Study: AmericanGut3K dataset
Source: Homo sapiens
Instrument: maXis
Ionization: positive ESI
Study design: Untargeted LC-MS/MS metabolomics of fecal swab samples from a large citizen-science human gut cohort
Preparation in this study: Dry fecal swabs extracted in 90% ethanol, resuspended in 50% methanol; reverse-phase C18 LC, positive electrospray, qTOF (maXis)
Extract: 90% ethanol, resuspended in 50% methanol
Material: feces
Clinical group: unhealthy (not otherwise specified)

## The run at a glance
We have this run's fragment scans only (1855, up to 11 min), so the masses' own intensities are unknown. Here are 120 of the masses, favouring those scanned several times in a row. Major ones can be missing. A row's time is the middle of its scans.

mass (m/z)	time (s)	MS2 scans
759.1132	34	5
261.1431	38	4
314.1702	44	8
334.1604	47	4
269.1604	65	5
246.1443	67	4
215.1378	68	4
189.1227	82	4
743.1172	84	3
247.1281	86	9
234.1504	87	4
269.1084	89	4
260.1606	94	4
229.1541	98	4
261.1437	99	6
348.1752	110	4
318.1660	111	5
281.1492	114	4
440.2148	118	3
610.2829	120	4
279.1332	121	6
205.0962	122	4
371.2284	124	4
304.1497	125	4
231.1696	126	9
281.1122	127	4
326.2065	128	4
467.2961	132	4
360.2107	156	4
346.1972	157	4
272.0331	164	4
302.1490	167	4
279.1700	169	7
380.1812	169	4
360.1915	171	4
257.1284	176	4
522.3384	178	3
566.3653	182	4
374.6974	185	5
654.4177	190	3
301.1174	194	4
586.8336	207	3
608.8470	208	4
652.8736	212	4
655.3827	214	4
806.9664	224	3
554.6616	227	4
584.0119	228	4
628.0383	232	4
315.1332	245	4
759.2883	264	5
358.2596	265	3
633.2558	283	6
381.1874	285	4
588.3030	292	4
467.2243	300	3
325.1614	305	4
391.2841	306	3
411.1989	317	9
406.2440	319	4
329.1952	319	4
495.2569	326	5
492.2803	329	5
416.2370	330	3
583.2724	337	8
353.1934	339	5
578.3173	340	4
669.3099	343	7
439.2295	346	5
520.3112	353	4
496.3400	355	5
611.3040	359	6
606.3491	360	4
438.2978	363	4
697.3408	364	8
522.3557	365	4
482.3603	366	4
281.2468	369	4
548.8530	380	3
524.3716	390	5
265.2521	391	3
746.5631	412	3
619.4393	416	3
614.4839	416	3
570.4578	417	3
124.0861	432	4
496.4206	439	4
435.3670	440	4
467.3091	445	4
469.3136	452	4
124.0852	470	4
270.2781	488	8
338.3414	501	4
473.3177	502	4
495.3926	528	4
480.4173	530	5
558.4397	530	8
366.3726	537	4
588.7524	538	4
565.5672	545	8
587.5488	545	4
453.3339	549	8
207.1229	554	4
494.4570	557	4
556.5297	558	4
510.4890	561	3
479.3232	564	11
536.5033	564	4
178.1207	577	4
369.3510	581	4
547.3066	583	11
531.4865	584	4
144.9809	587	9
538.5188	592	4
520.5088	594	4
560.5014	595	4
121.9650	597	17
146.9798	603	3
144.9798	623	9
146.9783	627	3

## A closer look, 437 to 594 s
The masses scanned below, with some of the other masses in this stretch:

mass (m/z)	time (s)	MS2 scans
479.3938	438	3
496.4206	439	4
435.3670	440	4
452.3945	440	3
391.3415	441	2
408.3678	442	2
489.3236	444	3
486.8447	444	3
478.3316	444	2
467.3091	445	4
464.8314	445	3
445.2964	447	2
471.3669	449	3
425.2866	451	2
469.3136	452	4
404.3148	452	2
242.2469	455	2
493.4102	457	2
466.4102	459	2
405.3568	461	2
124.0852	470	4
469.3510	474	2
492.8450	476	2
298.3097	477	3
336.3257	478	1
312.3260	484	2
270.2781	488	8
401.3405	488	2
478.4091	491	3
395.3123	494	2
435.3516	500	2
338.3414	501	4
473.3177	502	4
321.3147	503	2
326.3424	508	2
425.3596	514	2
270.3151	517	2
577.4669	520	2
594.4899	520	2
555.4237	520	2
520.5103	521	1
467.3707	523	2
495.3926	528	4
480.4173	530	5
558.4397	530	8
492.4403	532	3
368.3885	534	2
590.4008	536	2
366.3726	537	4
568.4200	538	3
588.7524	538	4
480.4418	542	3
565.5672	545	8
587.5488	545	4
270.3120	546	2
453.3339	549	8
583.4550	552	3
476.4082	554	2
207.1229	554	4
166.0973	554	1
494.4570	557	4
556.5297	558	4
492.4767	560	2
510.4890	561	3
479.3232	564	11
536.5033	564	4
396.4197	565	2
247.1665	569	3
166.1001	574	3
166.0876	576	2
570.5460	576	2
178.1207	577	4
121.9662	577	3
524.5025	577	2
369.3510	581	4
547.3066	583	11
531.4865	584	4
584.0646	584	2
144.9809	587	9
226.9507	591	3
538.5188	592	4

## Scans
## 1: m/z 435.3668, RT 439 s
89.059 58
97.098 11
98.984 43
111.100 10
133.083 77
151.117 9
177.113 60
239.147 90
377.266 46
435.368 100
The ion is C24H51O6+. This scan alone may not settle the call.

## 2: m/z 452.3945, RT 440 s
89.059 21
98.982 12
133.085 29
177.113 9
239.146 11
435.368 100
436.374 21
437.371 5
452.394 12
[M+NH4]+ of C24H50O6; a weak lead is CCCCCCCCCCCCCCOCCOCCOCCOCCOCCO or something close to it. Estimated probability 0.63. Class: Organooxygen compounds.
Peaks: 435.368 = C24H51O6+ (loss of NH3); 452.394 = C24H54NO6+ (precursor)

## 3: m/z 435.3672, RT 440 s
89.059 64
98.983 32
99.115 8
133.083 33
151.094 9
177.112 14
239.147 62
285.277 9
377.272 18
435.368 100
Comes out with scan 2, and the two masses fit one molecule, C24H50O6, as [M+NH4]+ there and [M+H]+ here. The ion is then C24H51O6+.
Candidates for C24H50O6 [M+H]+, with the chance of each: CCCCCCCCCCCCCCOCCOCCOCCOCCOCCO 0.31; CCCCCCCCOCCOCCOCCOCCOCCOCCCCCC 0.09; CCCCCCCCCCOCCOCCOCCOCCOCCOCCCC 0.03; not listed 0.57
Peaks: 239.147 = C10H23O6+; 285.277 = C18H37O2+; 435.368 = C24H51O6+ (precursor)

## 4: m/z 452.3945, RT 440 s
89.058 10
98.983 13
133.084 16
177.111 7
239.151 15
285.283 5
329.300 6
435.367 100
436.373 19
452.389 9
Ion formula probably C24H54NO6+. This ion alone may not settle the call. Estimated probability 0.79.
Peaks: 435.367 = C24H51O6+ (loss of NH3); 452.389 = C24H54NO6+ (precursor)

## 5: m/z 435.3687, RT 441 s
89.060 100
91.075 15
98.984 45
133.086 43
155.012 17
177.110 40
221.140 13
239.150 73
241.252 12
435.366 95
Appears at about the same time as scan 2, and the two masses fit one molecule, C24H50O6, as [M+NH4]+ there and [M+H]+ here. So this ion is probably C24H51O6+.

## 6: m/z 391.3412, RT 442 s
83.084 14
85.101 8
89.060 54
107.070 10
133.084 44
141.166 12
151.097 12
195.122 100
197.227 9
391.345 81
By mass alone: 107.070 C4H11O3+, 89.060 C4H9O2+, 85.101 C6H13+, 83.084 C6H11+. Often a marker: 89.060 (polyethylene glycol unit); isomers are possible.

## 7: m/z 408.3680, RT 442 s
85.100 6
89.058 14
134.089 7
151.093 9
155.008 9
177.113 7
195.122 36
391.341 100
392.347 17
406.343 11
Ion formula probably C22H50NO5+. This scan alone may not settle the call. Estimated probability 0.73.
Candidates for C22H46O5 [M+NH4]+, with the chance of each: 2-[2-[2-(2-tetradecoxyethoxy)ethoxy]ethoxy]ethanol, CCCCCCCCCCCCCCOCCOCCOCCOCCO 0.24; not listed 0.76
Peaks: 85.100 = C6H13+; 195.122 = C8H19O5+; 391.341 = C22H47O5+ (loss of NH3)

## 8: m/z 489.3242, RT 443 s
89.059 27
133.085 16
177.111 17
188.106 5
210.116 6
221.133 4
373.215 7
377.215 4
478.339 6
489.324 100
By mass alone: 89.059 C4H9O2+. Often a marker: 89.059 (polyethylene glycol unit); isomers are possible.

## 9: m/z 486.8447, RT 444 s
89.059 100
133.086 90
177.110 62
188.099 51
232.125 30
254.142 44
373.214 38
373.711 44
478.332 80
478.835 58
By mass alone: 133.086 C6H13O3+, 89.059 C4H9O2+. Often a marker: 133.086 (polyethylene glycol unit), 89.059 (polyethylene glycol unit); isomers are possible.

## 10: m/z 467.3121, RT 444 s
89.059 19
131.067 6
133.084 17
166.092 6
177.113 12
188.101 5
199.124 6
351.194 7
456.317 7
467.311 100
Ion formula probably C23H48O7P+. This scan alone may not settle the call.

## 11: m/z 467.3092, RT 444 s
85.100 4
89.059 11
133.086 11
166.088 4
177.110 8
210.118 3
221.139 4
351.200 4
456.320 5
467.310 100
By mass alone: 133.086 C6H13O3+, 89.059 C4H9O2+, 85.100 C6H13+. Often a marker: 133.086 (polyethylene glycol unit), 89.059 (polyethylene glycol unit); isomers are possible.

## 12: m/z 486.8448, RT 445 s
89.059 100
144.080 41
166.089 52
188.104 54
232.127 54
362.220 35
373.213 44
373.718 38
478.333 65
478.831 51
By mass alone: 144.080 C10H10N+, 89.059 C4H9O2+. Often a marker: 89.059 (polyethylene glycol unit); isomers are possible.

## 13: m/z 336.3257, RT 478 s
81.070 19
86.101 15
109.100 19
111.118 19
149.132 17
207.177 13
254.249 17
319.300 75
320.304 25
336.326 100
The ion is C22H42NO+. Estimated probability 0.99.
Peaks: 81.070 = C6H9+; 109.100 = C8H13+; 149.132 = C11H17+; 319.300 = C22H39O+ (loss of NH3); 336.326 = C22H42NO+ (precursor)

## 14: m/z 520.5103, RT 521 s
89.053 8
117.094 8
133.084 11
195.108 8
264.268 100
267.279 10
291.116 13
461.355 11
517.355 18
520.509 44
[M+H-H2O]+ of Cer 18:1;O2/16:0, C34H67NO3 (rule-based lipid annotation).
Peaks: 264.268 = C18H34N+; 520.509 = C34H66NO2+ (precursor)

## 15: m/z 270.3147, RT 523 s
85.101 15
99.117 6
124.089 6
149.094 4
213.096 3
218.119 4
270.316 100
The ion is C18H40N+. Estimated probability 1.00.
Peaks: 85.101 = C6H13+; 99.117 = C7H15+; 270.316 = C18H40N+ (precursor)

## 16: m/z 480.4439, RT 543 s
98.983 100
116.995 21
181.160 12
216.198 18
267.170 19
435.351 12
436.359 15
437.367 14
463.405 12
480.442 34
Ion formula probably C30H58NO3+. This scan alone may not settle the call.

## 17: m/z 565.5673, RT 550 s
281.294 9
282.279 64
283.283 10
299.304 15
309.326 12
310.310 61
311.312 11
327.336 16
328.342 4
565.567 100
[M+H]+ of C36H72N2O2; probably N-[2-(hexadecanoylamino)ethyl]octadecanamide, CCCCCCCCCCCCCCCCCC(=O)NCCNC(=O)CCCCCCCCCCCCCCC or a near isomer. Estimated probability 0.73. Class: Fatty Acyls.
Peaks: 281.294 = C18H37N2+; 282.279 = C18H36NO+; 299.304 = C18H39N2O+; 309.326 = C20H41N2+; 310.310 = C20H40NO+; 327.336 = C20H43N2O+; 565.567 = C36H73N2O2+ (precursor)

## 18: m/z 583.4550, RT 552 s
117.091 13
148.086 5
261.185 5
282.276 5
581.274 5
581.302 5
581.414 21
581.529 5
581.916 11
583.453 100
By mass alone: 117.091 C6H13O2+.

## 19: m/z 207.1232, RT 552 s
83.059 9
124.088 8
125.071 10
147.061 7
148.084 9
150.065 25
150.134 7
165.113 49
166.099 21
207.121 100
Mass differences fit C2H2O to 165.113. By mass alone: 125.071 C6H9N2O+.

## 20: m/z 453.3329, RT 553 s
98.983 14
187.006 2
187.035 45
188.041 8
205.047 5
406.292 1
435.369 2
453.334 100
Ion formula probably C30H45O3+. This scan alone may not settle the call.

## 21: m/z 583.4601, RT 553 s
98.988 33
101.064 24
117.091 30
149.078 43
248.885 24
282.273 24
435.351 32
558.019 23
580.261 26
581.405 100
By mass alone: 117.091 C6H13O2+.

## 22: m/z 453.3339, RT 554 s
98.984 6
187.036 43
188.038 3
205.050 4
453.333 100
Ion formula probably C28H46NaO3+. Estimated probability 0.58.
Candidates for C28H46O3 [M+Na]+, with the chance of each: Cc1c(O)cc2c(c1C=O)OC(C)(CCCC(C)CCCC(C)CCCC(C)C)CC2 0.11; Cc1cc(O)c(C=O)c2c1OC(C)(CCCC(C)CCCC(C)CCCC(C)C)CC2 0.10; CC(=O)c1c(O)ccc2c1OC(C)(CCCC(C)CCCC(C)CCCC(C)C)CC2 0.06; CC(=O)c1cc2c(cc1O)OC(C)(CCCC(C)CCCC(C)CCCC(C)C)CC2 0.04; not listed 0.69
Peaks: 187.036 = C9H8NaO3+; 453.333 = C28H46NaO3+ (precursor)

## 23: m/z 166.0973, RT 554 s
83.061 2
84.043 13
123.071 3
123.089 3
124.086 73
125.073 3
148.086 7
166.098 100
C8H12N3O+; most likely C8H11N3O as [M+H]+. No structure assigned. This scan alone may not settle the call. Estimated probability 0.88.
Candidates for C8H11N3O [M+H]+, with the chance of each: CC(=O)Nc1cnc(C)nc1C (in silico) 0.06; N-(2,5-dimethylpyrimidin-4-yl)acetamide, CC(=O)Nc1nc(C)ncc1C (in silico) 0.05; N-(4,6-dimethylpyrimidin-2-yl)acetamide, CC(=O)Nc1nc(C)cc(C)n1 0.05; 1-(4,6-dimethyl-1,3,5-triazin-2-yl)propan-2-one, CC(=O)Cc1nc(C)nc(C)n1 0.05; not listed 0.79
Peaks: 124.086 = C6H10N3+ (loss of C2H2O); 148.086 = C8H10N3+ (loss of H2O); 166.098 = C8H12N3O+ (precursor)

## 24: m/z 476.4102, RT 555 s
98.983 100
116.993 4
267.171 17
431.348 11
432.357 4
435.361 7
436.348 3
Ion formula probably C30H54NO3+. This scan alone may not settle the call. Some main peaks are unassigned, so the spectrum may be mixed.

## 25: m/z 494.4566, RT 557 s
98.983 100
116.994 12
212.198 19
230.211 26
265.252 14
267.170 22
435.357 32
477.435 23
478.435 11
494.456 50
Ion formula probably C31H60NO3+. Some main peaks are unassigned, so the spectrum may be mixed.

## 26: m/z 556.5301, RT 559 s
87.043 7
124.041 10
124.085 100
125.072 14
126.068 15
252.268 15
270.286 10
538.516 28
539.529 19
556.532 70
Mass differences fit H2O to 538.516. By mass alone: 87.043 C4H7O2+.

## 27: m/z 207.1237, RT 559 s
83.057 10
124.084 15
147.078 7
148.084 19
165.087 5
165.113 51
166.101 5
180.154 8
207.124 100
C10H15N4O+; most likely C10H14N4O as [M+H]+. No structure assigned. This scan alone may not settle the call. Estimated probability 0.89.
Peaks: 147.078 = C8H9N3+•; 165.113 = C8H13N4+ (loss of C2H2O); 207.124 = C10H15N4O+ (precursor)

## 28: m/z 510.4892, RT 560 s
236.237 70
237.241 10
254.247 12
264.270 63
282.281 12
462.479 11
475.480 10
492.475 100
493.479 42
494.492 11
C32H64NO3+; most likely C32H63NO3 as [M+H]+. No structure assigned. This scan alone may not settle the call. Estimated probability 0.73.
Peaks: 236.237 = C16H30N+; 254.247 = C16H32NO+; 492.475 = C32H62NO2+ (loss of H2O)

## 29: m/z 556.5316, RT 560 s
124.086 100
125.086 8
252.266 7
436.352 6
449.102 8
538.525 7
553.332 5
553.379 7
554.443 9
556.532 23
The ion is C34H70NO4+. This scan alone may not settle the call. Some main peaks are unassigned, so the spectrum may be mixed.

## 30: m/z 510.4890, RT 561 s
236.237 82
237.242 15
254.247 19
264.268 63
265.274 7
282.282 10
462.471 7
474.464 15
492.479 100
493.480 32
The ion is C32H64NO3+. This scan alone may not settle the call. Estimated probability 0.98.
Peaks: 236.237 = C16H30N+; 254.247 = C16H32NO+; 264.268 = C18H34N+; 474.464 = C32H60NO+ (loss of 2 H2O)

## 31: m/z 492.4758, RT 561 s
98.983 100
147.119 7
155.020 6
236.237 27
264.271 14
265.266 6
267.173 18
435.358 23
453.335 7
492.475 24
Appears at about the same time as scan 28, and the two masses fit one molecule, C32H63NO3, as [M+H]+ there and [M+H-H2O]+ here. That would make the ion C32H62NO2+.

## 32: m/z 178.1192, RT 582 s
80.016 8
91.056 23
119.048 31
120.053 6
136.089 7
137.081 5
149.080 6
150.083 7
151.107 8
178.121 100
Ion formula probably C9H17NNaO+. This scan alone may not settle the call.

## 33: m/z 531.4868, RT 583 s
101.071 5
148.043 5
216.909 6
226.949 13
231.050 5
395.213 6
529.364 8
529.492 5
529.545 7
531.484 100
Ion formula probably C32H64N2NaO2+. This ion alone may not settle the call.

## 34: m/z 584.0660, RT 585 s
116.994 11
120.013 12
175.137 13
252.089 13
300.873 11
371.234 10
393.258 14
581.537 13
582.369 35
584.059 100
Unassigned.

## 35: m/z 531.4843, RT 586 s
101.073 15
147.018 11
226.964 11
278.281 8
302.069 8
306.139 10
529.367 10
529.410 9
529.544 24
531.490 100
No annotation.

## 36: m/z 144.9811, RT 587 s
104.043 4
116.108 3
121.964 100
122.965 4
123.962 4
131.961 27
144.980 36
Likely inorganic or metal-containing ion. Estimated probability 0.80.

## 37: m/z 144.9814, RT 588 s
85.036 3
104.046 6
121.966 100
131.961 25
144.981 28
Likely inorganic or metal-containing ion. Estimated probability 0.80.

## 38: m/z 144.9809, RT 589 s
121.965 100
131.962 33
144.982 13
Likely inorganic or metal-containing ion. Estimated probability 0.80.

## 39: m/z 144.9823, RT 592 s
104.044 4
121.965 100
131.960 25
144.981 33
Likely inorganic or metal-containing ion. Estimated probability 0.80.

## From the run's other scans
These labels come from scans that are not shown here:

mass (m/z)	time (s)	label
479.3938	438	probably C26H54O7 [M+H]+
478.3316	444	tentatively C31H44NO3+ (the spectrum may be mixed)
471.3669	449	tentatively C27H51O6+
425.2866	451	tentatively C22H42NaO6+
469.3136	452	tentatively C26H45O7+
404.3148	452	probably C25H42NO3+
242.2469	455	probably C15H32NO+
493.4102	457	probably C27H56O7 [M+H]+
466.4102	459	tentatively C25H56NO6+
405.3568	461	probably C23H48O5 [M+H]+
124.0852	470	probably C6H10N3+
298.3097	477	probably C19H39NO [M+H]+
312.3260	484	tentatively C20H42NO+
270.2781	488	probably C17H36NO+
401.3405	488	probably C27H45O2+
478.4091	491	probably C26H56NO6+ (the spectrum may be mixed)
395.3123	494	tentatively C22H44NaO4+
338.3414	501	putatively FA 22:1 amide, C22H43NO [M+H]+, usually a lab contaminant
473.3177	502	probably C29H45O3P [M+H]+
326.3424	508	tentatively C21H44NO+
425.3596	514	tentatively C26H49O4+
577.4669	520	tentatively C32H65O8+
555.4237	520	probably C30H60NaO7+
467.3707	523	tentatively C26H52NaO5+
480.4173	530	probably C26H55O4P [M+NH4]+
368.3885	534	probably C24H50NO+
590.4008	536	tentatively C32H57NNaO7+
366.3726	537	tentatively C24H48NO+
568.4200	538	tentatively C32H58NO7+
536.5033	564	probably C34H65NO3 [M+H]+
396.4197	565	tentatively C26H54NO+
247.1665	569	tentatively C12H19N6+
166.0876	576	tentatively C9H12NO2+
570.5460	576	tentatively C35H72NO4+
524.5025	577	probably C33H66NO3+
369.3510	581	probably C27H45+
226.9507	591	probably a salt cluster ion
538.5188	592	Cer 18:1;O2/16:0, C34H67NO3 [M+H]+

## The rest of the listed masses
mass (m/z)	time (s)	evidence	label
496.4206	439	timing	probably [M+NH4]+ of the molecule that gives 479.3938 (C26H54O7)
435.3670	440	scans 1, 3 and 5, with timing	probably [M+H]+ of the molecule that gives 452.3945 (tentatively CCCCCCCCCCCCCCOCCOCCOCCOCCOCCO or an isomer), usually a lab contaminant
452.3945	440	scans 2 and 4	tentatively CCCCCCCCCCCCCCOCCOCCOCCOCCOCCO or an isomer, C24H50O6 [M+NH4]+, usually a lab contaminant
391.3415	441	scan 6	unlabelled
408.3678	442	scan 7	tentatively C22H50NO5+
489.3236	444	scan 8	unlabelled
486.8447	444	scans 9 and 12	unlabelled
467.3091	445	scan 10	tentatively C23H48O7P+
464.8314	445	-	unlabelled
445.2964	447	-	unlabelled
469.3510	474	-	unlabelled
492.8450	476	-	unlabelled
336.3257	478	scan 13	C22H42NO+
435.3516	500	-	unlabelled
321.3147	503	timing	probably [M+H-NH3]+ of the molecule that gives 338.3414 (putatively FA 22:1 amide), usually a lab contaminant
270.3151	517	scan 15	C18H40N+
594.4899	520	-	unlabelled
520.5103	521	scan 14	Cer 18:1;O2/16:0, C34H67NO3 [M+H-H2O]+
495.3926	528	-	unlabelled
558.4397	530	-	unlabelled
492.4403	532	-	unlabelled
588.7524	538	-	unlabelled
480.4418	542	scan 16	tentatively C30H58NO3+
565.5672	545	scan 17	likely N-[2-(hexadecanoylamino)ethyl]octadecanamide or an isomer, C36H72N2O2 [M+H]+, usually a lab contaminant
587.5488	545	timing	probably [M+Na]+ of the molecule that gives 565.5672 (likely N-[2-(hexadecanoylamino)ethyl]octadecanamide or an isomer), usually a lab contaminant
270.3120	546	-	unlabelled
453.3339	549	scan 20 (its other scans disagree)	tentatively C30H45O3+
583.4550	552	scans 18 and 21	unlabelled
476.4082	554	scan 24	tentatively C30H54NO3+ (the spectrum may be mixed)
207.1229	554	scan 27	probably C10H14N4O [M+H]+
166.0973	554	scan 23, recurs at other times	probably C8H11N3O [M+H]+ (perhaps background, or a peak's tail)
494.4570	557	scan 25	tentatively C31H60NO3+ (the spectrum may be mixed)
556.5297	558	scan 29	probably C34H70NO4+ (the spectrum may be mixed)
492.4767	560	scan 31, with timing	probably [M+H-H2O]+ of the molecule that gives 510.4890 (C32H63NO3)
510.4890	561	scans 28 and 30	probably C32H63NO3 [M+H]+
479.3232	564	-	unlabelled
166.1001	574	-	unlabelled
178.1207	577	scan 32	tentatively C9H17NNaO+
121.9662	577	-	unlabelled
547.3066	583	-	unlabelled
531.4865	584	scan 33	tentatively C32H64N2NaO2+
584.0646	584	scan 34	unlabelled
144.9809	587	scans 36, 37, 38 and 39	probably an inorganic or metal-containing ion

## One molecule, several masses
- At 438 s, 2 masses probably come from one molecule, C26H54O7: 479.3938 [M+H]+ and 496.4206 [M+NH4]+.
- At 440 s, 2 masses probably come from one molecule, tentatively CCCCCCCCCCCCCCOCCOCCOCCOCCOCCO or an isomer (C24H50O6), usually a lab contaminant: 452.3945 [M+NH4]+ and 435.3670 [M+H]+.
- At 501 s, 2 masses probably come from one molecule, putatively FA 22:1 amide (C22H43NO), usually a lab contaminant: 338.3414 [M+H]+ and 321.3147 [M+H-NH3]+.
- At 545 s, 2 masses probably come from one molecule, likely N-[2-(hexadecanoylamino)ethyl]octadecanamide or an isomer (C36H72N2O2), usually a lab contaminant: 565.5672 [M+H]+ and 587.5488 [M+Na]+.
- At 561 s, 2 masses probably come from one molecule, C32H63NO3: 510.4890 [M+H]+ and 492.4767 [M+H-H2O]+.